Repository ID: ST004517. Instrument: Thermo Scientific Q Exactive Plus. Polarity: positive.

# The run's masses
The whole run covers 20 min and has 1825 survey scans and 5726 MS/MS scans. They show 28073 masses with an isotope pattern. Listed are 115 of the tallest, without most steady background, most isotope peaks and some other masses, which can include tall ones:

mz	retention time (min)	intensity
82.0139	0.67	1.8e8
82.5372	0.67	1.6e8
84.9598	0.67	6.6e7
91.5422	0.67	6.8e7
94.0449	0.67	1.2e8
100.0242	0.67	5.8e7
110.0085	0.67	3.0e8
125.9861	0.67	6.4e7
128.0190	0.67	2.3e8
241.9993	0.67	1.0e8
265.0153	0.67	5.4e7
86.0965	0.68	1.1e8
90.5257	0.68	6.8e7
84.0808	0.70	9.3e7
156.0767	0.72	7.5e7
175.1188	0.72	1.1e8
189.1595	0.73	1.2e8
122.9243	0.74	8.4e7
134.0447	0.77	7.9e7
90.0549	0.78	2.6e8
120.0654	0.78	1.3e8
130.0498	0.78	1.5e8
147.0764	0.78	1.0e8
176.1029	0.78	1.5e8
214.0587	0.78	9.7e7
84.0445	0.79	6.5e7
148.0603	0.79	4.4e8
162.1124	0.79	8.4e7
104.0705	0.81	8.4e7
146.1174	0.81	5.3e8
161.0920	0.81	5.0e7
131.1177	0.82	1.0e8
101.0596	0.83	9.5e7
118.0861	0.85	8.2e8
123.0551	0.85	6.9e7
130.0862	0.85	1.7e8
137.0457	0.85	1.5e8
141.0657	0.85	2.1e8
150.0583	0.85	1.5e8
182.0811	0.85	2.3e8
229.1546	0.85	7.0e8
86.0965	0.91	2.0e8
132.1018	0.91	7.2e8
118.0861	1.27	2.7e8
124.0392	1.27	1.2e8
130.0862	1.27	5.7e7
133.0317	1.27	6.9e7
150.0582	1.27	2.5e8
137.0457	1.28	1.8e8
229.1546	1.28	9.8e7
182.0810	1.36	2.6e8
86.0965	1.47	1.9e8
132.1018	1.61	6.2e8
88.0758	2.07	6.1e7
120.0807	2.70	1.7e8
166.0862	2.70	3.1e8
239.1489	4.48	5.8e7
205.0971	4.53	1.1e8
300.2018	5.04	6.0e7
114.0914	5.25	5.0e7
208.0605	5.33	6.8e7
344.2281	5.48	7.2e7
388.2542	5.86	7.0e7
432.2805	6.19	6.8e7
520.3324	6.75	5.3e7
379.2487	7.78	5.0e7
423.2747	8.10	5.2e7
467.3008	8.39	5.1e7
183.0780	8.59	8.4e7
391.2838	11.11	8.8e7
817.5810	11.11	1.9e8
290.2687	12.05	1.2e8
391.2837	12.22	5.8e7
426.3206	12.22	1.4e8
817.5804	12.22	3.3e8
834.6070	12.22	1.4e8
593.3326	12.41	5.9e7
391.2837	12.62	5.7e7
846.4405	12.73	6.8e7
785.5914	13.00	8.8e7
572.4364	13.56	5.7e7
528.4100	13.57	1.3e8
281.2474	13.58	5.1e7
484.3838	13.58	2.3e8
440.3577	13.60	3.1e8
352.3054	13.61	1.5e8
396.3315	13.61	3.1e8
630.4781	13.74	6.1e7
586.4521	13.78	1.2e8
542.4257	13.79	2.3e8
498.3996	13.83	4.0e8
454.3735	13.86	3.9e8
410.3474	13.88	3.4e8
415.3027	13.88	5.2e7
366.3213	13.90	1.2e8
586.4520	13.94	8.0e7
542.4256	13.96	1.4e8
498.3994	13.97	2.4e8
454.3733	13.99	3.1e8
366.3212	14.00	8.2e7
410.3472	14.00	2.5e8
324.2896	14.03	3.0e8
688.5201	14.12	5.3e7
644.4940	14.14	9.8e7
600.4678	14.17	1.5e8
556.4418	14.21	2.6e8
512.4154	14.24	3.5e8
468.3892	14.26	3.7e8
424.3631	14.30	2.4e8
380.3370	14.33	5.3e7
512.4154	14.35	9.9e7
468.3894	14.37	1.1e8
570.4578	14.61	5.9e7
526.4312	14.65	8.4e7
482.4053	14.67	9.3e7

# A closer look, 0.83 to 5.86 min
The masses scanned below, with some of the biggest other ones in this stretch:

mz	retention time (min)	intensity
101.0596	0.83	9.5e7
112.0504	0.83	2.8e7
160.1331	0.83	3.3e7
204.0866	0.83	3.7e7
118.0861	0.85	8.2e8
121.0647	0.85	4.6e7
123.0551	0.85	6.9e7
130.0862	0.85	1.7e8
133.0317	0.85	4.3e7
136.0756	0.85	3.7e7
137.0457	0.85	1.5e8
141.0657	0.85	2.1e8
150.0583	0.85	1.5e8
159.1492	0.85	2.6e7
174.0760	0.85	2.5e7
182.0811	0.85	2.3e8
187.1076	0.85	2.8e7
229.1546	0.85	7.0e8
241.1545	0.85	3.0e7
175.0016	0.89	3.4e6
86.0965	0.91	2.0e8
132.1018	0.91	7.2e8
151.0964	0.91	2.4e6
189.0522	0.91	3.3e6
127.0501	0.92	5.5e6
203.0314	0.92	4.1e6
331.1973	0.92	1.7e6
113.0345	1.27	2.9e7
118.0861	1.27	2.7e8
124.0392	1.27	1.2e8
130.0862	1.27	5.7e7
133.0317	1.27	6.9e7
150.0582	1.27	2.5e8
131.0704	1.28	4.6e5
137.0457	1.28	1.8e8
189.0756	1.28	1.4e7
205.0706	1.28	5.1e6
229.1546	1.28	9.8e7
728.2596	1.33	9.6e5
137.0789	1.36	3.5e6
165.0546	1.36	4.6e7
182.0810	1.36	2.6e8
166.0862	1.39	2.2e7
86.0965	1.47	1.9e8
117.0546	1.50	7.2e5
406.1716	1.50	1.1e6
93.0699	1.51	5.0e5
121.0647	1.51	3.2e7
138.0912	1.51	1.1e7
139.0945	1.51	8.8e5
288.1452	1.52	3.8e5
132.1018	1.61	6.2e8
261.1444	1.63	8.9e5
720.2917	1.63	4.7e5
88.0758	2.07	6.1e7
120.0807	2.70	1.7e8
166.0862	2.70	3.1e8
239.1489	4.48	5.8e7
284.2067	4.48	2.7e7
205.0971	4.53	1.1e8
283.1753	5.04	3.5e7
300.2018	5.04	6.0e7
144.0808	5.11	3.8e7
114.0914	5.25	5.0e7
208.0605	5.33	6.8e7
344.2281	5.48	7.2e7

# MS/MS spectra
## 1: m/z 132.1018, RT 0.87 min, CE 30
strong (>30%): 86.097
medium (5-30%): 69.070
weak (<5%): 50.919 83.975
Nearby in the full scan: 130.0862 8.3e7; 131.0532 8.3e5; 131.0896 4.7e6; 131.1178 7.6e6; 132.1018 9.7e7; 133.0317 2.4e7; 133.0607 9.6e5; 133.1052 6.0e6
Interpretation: Likely formula C6H13NO2 ([M+H]+, ion C6H14NO2+). Confidence 0.85.
Candidates for C6H13NO2 [M+H]+, with the chance of each: Leucine, CC(C)CC(N)C(=O)O (0.34) | Norleucine, CCCCC(N)C(=O)O (0.06) | Isoleucine, CCC(C)C(N)C(=O)O (0.03) | none of these (0.57)
Assigned peaks: 69.070 C5H9+ (loss of CH5NO2) | 86.097 C5H12N+ (loss of CH2O2)

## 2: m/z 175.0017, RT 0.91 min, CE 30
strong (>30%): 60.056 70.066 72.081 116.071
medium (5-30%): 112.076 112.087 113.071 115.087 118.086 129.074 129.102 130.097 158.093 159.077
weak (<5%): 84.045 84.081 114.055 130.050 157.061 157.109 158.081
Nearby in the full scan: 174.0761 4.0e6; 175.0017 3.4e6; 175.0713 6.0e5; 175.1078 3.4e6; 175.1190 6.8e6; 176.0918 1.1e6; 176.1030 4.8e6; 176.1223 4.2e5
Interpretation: Best ion formula, uncertain: C5H4KN4O+. Another ion of the same compound would help confirm this. Some main peaks are unassigned, so the spectrum may be mixed. The spectrum may be mixed.

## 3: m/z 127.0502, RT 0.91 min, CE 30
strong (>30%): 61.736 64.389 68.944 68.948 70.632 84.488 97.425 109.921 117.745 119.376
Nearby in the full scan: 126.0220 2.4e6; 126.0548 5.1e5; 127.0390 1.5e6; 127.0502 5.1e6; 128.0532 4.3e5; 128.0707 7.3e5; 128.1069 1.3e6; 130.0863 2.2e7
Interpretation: Best ion formula, uncertain: C5H7N2O2+. Some main peaks are unassigned, so the spectrum may be mixed.

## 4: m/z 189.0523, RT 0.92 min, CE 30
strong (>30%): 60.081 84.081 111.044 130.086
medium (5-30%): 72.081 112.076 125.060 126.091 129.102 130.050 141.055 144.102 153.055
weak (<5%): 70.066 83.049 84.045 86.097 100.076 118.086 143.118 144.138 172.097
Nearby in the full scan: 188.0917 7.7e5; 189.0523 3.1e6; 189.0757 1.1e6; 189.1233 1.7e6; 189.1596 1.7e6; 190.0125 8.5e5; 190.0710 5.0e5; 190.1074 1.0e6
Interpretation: Fragments with one fitting formula: 153.055 C8H9O3+, 141.055 C7H9O3+, 130.050 C5H8NO3+, 125.060 C7H9O2+, 112.076 C6H10NO+, 111.044 C6H7O2+, 84.081 C5H10N+, 72.081 C4H10N+, 60.081 C3H10N+. Formula: undetermined. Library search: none. The spectrum may be mixed.

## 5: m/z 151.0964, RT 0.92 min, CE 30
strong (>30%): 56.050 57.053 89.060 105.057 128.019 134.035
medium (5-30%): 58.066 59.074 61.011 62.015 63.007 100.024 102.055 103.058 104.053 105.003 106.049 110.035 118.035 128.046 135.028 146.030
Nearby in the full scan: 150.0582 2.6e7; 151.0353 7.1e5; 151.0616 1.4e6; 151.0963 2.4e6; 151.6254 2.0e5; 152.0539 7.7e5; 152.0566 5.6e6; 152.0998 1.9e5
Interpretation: [M+H]+ of C6H14O4; best candidate, uncertain: Triethylene glycol, OCCOCCOCCO. Some main peaks are unassigned, so the spectrum may be mixed. The spectrum may be mixed.

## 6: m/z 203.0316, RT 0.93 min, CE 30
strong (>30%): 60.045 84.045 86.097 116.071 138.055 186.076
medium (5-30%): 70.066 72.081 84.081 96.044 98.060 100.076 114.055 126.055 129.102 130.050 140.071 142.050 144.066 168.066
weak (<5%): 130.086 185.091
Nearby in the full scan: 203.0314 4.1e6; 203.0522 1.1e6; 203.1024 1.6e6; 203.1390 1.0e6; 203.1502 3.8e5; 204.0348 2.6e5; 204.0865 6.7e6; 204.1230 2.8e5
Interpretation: Fragments with one fitting formula: 126.055 C6H8NO2+, 114.055 C5H8NO2+, 98.060 C5H8NO+, 96.044 C5H6NO+, 84.045 C4H6NO+, 70.066 C4H8N+, 60.045 C2H6NO+. Formula: undetermined. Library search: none. The spectrum may be mixed.

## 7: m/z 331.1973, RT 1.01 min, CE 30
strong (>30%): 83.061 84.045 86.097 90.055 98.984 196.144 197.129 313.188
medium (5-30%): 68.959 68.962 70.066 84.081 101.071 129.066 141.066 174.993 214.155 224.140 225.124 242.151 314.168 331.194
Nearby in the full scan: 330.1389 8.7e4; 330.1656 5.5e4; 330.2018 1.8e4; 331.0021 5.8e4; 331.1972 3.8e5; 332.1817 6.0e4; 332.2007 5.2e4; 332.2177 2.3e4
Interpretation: Likely formula C14H26N4O5 ([M+H]+, ion C14H27N4O5+). Confidence 0.96.
Candidates for C14H26N4O5 [M+H]+, with the chance of each: Gln-Leu-Ala, CC(C)CC(NC(=O)C(N)CCC(N)=O)C(=O)NC(C)C(=O)O (0.15) | Gln-Ile-Ala, CCC(C)C(NC(=O)C(N)CCC(N)=O)C(=O)NC(C)C(=O)O (0.06) | none of these (0.79)
Assigned peaks: 70.066 C4H8N+ | 83.061 C4H7N2+ | 84.045 C4H6NO+ | 84.081 C5H10N+ | 86.097 C5H12N+ | 90.055 C3H8NO2+ | 101.071 C4H9N2O+ | 129.066 C5H9N2O2+ | 141.066 C6H9N2O2+ | 196.144 C10H18N3O+ | 197.129 C10H17N2O2+ | 214.155 C10H20N3O2+ | 225.124 C11H17N2O3+ | 313.188 C14H25N4O4+ (loss of H2O) | 331.194 precursor

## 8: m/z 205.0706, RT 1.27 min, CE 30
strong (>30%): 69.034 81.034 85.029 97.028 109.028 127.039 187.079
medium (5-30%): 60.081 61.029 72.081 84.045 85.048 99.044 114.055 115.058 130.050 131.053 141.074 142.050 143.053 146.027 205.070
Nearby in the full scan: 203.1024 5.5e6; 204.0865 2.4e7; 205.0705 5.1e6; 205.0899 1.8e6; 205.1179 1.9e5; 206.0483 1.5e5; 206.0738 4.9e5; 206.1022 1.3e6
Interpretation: Best ion formula, uncertain: C8H13O6+. Confidence 0.79.
Assigned peaks: 61.029 C2H5O2+ | 69.034 C4H5O+ | 81.034 C5H5O+ | 85.029 C4H5O2+ | 97.028 C5H5O2+ | 99.044 C5H7O2+ | 109.028 C6H5O2+ | 127.039 C6H7O3+ (loss of C2H6O3) | 205.070 precursor

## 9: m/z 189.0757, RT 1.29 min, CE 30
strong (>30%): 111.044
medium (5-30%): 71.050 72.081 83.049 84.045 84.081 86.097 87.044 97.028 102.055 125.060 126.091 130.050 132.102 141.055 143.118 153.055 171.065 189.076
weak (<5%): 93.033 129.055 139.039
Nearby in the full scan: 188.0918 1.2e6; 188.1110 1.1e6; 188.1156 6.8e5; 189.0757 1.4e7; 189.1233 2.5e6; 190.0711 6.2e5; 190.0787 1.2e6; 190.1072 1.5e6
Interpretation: Neutral losses: 2 H2O to 153.055, CH2O2 + H2O to 125.060. Fragments with one fitting formula: 141.055 C7H9O3+, 130.050 C5H8NO3+, 126.091 C7H12NO+, 125.060 C7H9O2+, 111.044 C6H7O2+, 97.028 C5H5O2+, 87.044 C4H7O2+, 84.081 C5H10N+, 84.045 C4H6NO+, 83.049 C5H7O+, 71.050 C4H7O+. Formula: undetermined. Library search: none.

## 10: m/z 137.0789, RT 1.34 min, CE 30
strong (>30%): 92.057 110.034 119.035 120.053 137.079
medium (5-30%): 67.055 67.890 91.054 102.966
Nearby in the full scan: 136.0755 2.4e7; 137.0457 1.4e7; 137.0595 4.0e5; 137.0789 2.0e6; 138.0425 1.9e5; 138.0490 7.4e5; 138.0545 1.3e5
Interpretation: Composition C8H10NO+; not identified further. What was isolated is the M+1 isotope of that ion. The spectrum may be mixed.

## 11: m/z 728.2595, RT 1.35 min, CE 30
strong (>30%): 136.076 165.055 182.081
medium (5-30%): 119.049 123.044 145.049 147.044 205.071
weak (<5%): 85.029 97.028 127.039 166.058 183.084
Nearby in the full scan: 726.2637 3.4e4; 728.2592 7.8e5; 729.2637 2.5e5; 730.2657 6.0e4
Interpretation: Fragments with one fitting formula: 136.076 C8H10NO+, 123.044 C7H7O2+. Formula: undetermined. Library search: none.

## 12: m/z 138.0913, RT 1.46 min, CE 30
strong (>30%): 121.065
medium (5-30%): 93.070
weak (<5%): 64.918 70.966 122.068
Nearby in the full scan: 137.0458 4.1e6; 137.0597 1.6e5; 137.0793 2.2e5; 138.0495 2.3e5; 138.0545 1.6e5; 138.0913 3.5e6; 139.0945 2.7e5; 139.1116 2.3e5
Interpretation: Composition C8H12NO+; not identified further. Confidence 1.00.
Assigned peaks: 93.070 C7H9+ (loss of CH3NO) | 121.065 C8H9O+ (loss of NH3)

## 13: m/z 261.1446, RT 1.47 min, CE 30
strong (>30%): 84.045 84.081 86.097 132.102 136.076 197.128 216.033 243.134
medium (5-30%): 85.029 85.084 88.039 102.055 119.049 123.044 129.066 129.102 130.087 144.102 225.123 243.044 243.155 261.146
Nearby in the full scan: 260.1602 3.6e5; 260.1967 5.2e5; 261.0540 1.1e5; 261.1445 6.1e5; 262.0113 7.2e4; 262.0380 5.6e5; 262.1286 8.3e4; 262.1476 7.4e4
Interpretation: Likely formula C11H20N2O5 ([M+H]+, ion C11H21N2O5+). Confidence 0.99.
Candidates for C11H20N2O5 [M+H]+, with the chance of each: glutamylisoleucine, CCC(C)C(NC(=O)C(N)CCC(=O)O)C(=O)O (0.15) | none of these (0.85)
Assigned peaks: 84.045 C4H6NO+ | 84.081 C5H10N+ | 85.029 C4H5O2+ | 86.097 C5H12N+ | 88.039 C3H6NO2+ | 102.055 C4H8NO2+ | 119.049 C8H7O+ | 123.044 C7H7O2+ | 129.066 C5H9N2O2+ | 129.102 C6H13N2O+ | 130.087 C6H12NO2+ | 132.102 C6H14NO2+ | 136.076 C8H10NO+ | 144.102 C7H14NO2+ | 197.128 C10H17N2O2+ (loss of CH2O2 + H2O) | 225.123 C11H17N2O3+ (loss of 2 H2O) | 243.134 C11H19N2O4+ (loss of H2O) | 261.146 precursor

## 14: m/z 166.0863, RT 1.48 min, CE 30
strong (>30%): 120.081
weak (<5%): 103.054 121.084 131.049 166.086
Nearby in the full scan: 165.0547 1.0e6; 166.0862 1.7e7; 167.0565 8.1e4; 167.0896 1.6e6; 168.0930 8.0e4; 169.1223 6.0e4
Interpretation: [M+H]+, C9H11NO2, NC(Cc1ccccc1)C(=O)O, Phenylalanine [level 2].
Assigned peaks: 103.054 C8H7+ (loss of CH5NO2) | 120.081 C8H10N+ (loss of CH2O2) | 131.049 C9H7O+ (loss of H2O + NH3) | 166.086 precursor

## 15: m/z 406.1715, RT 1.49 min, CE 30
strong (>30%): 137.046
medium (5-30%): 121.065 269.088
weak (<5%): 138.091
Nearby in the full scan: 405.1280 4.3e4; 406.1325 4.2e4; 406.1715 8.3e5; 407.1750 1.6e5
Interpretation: Fragments with one fitting formula: 137.046 C5H5N4O+, 121.065 C8H9O+. Ranked ion formulas (unconfirmed): C18H24N5O6+, score 0.37. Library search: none.

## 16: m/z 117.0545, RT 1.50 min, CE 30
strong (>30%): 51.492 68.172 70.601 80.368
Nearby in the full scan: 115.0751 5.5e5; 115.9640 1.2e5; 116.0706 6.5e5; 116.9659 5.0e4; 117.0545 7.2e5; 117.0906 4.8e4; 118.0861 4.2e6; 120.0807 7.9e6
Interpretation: Best ion formula, uncertain: C5H9O3+. This scan alone may not settle the call. Some main peaks are unassigned, so the spectrum may be mixed.

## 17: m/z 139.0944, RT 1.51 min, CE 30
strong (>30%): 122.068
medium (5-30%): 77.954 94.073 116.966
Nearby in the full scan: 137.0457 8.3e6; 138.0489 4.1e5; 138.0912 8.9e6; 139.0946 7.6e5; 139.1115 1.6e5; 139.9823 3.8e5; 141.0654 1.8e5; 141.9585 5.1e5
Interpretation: Best ion formula, uncertain: C8H12NO+. What was isolated is the M+1 isotope of that ion.

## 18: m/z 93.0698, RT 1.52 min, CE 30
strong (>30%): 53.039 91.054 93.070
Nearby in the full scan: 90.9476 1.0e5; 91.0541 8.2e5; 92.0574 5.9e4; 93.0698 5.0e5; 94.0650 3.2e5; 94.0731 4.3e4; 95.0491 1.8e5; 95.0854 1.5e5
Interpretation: Composition C7H9+; not identified further.

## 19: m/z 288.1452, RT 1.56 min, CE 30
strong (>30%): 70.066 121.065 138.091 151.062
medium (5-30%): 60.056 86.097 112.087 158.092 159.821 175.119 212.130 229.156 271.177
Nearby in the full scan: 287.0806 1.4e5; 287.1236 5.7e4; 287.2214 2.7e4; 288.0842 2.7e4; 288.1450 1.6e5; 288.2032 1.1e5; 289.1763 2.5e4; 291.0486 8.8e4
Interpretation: Ranked ion formulas (unconfirmed): C14H18N5O2+, score 0.88. Top candidate: [M+H]+ of C14H17N5O2. If C14H18N5O2+: assigned product ions: 158.092 C6H12N3O2+, 151.062 C6H7N4O+, 138.091 C8H12NO+, 121.065 C8H9O+, 112.087 C5H10N3+, 86.097 C5H12N+, 70.066 C4H8N+. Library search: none.

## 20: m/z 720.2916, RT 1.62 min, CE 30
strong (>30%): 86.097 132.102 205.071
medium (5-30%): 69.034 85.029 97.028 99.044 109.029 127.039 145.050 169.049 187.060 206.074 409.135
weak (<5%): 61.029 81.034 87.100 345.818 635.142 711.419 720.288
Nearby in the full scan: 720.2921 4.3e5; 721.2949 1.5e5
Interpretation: Fragments with one fitting formula: 145.050 C6H9O4+, 132.102 C6H14NO2+, 127.039 C6H7O3+, 109.029 C6H5O2+, 99.044 C5H7O2+, 97.028 C5H5O2+, 86.097 C5H12N+, 85.029 C4H5O2+, 69.034 C4H5O+. Formula: undetermined. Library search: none.

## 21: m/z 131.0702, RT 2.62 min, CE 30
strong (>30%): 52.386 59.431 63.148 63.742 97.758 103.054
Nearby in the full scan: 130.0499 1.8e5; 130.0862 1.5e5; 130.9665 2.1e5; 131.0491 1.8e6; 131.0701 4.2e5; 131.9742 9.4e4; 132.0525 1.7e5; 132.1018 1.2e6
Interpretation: Best ion formula, uncertain: C6H11O3+. This scan alone may not settle the call. Some main peaks are unassigned, so the spectrum may be mixed. The spectrum may be mixed.

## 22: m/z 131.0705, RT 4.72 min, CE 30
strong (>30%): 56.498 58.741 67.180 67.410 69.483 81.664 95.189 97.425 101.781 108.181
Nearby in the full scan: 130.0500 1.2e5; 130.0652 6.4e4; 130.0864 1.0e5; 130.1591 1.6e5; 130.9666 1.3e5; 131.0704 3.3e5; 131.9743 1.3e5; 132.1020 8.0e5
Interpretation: Best ion formula, uncertain: C6H11O3+. This scan alone may not settle the call. Some main peaks are unassigned, so the spectrum may be mixed.

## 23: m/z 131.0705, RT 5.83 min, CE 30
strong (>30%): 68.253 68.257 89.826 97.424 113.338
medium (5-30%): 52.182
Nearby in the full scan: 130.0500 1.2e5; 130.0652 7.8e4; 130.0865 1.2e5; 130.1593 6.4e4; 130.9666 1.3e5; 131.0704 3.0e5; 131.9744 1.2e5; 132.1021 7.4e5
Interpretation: Best ion formula, uncertain: C6H11O3+. This scan alone may not settle the call. Some main peaks are unassigned, so the spectrum may be mixed.

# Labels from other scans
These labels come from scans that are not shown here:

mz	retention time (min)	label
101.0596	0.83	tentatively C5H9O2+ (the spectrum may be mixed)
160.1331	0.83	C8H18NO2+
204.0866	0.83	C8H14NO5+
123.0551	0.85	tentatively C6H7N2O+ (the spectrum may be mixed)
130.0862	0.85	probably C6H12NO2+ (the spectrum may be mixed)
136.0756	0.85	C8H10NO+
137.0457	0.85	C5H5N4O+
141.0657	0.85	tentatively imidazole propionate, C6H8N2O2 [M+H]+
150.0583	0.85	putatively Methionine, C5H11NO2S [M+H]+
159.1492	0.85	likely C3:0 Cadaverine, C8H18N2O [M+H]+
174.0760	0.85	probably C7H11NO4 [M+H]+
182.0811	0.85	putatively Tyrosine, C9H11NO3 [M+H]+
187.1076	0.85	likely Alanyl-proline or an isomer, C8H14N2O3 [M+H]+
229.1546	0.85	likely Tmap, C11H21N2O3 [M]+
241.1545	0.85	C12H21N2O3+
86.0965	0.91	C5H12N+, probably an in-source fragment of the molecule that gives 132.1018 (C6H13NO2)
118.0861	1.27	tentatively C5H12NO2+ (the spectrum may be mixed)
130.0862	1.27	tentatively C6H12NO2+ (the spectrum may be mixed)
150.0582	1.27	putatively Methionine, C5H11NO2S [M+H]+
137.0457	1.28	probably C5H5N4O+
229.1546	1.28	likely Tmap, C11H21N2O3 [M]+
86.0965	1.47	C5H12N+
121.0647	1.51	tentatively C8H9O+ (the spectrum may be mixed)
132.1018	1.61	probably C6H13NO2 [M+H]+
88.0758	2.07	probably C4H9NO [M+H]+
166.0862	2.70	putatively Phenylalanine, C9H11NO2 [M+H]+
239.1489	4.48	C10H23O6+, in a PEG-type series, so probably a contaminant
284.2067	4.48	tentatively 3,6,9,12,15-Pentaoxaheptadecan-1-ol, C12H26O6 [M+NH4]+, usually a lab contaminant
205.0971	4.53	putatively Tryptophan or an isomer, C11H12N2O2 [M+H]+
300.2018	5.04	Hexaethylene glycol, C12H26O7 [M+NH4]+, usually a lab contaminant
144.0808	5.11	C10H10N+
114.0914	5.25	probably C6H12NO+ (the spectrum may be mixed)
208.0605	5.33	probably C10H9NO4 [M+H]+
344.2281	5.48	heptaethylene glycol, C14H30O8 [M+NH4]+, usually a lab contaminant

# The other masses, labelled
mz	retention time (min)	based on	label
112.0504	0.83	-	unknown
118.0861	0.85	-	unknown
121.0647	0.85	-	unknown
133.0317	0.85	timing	probably [M+H-NH3]+ of the molecule that gives 150.0583 (putatively Methionine)
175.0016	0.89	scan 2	tentatively C5H4KN4O+ (the spectrum may be mixed)
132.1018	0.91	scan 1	probably C6H13NO2 [M+H]+
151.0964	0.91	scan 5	tentatively Triethylene glycol, C6H14O4 [M+H]+ (the spectrum may be mixed), usually a lab contaminant
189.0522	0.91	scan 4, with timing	probably [M+K]+ of the molecule that gives 151.0964 (tentatively Triethylene glycol), usually a lab contaminant
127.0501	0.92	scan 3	tentatively C5H7N2O2+ (the spectrum may be mixed)
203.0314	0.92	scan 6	unknown
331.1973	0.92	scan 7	probably C14H26N4O5 [M+H]+
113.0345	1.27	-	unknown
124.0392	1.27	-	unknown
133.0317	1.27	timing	probably [M+H-NH3]+ of the molecule that gives 150.0582 (putatively Methionine)
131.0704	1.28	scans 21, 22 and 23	tentatively C6H11O3+ (the spectrum may be mixed)
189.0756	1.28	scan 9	unknown
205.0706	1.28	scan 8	tentatively C8H13O6+
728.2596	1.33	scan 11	unknown
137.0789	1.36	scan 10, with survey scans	probably an isotope peak of 136.0756
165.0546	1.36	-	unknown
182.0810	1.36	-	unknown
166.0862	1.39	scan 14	putatively Phenylalanine, C9H11NO2 [M+H]+
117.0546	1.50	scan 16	tentatively C5H9O3+ (the spectrum may be mixed)
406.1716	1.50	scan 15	unknown
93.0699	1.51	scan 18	probably C7H9+
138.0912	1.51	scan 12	C8H12NO+
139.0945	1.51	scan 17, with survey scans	probably an isotope peak of 138.0912
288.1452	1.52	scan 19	unknown
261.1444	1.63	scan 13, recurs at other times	probably C11H20N2O5 [M+H]+ (perhaps background, or a peak's tail)
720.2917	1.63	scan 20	unknown
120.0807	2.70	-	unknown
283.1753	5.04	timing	probably [M+H]+ of the molecule that gives 300.2018 (Hexaethylene glycol), usually a lab contaminant

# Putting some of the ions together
- At 0.85 min, 2 masses probably come from one molecule, putatively Methionine (C5H11NO2S): 150.0583 [M+H]+ and 133.0317 [M+H-NH3]+.
- At 0.91 min, 2 masses probably come from one molecule, tentatively Triethylene glycol (C6H14O4), usually a lab contaminant: 151.0964 [M+H]+ and 189.0522 [M+K]+.
- At 0.91 min, 2 masses probably come from one molecule, C6H13NO2: 132.1018 [M+H]+ and 86.0965 fragment.
- At 1.27 min, 2 masses probably come from one molecule, putatively Methionine (C5H11NO2S): 150.0582 [M+H]+ and 133.0317 [M+H-NH3]+.
- At 5.04 min, 2 masses probably come from one molecule, Hexaethylene glycol (C12H26O7), usually a lab contaminant: 300.2018 [M+NH4]+ and 283.1753 [M+H]+.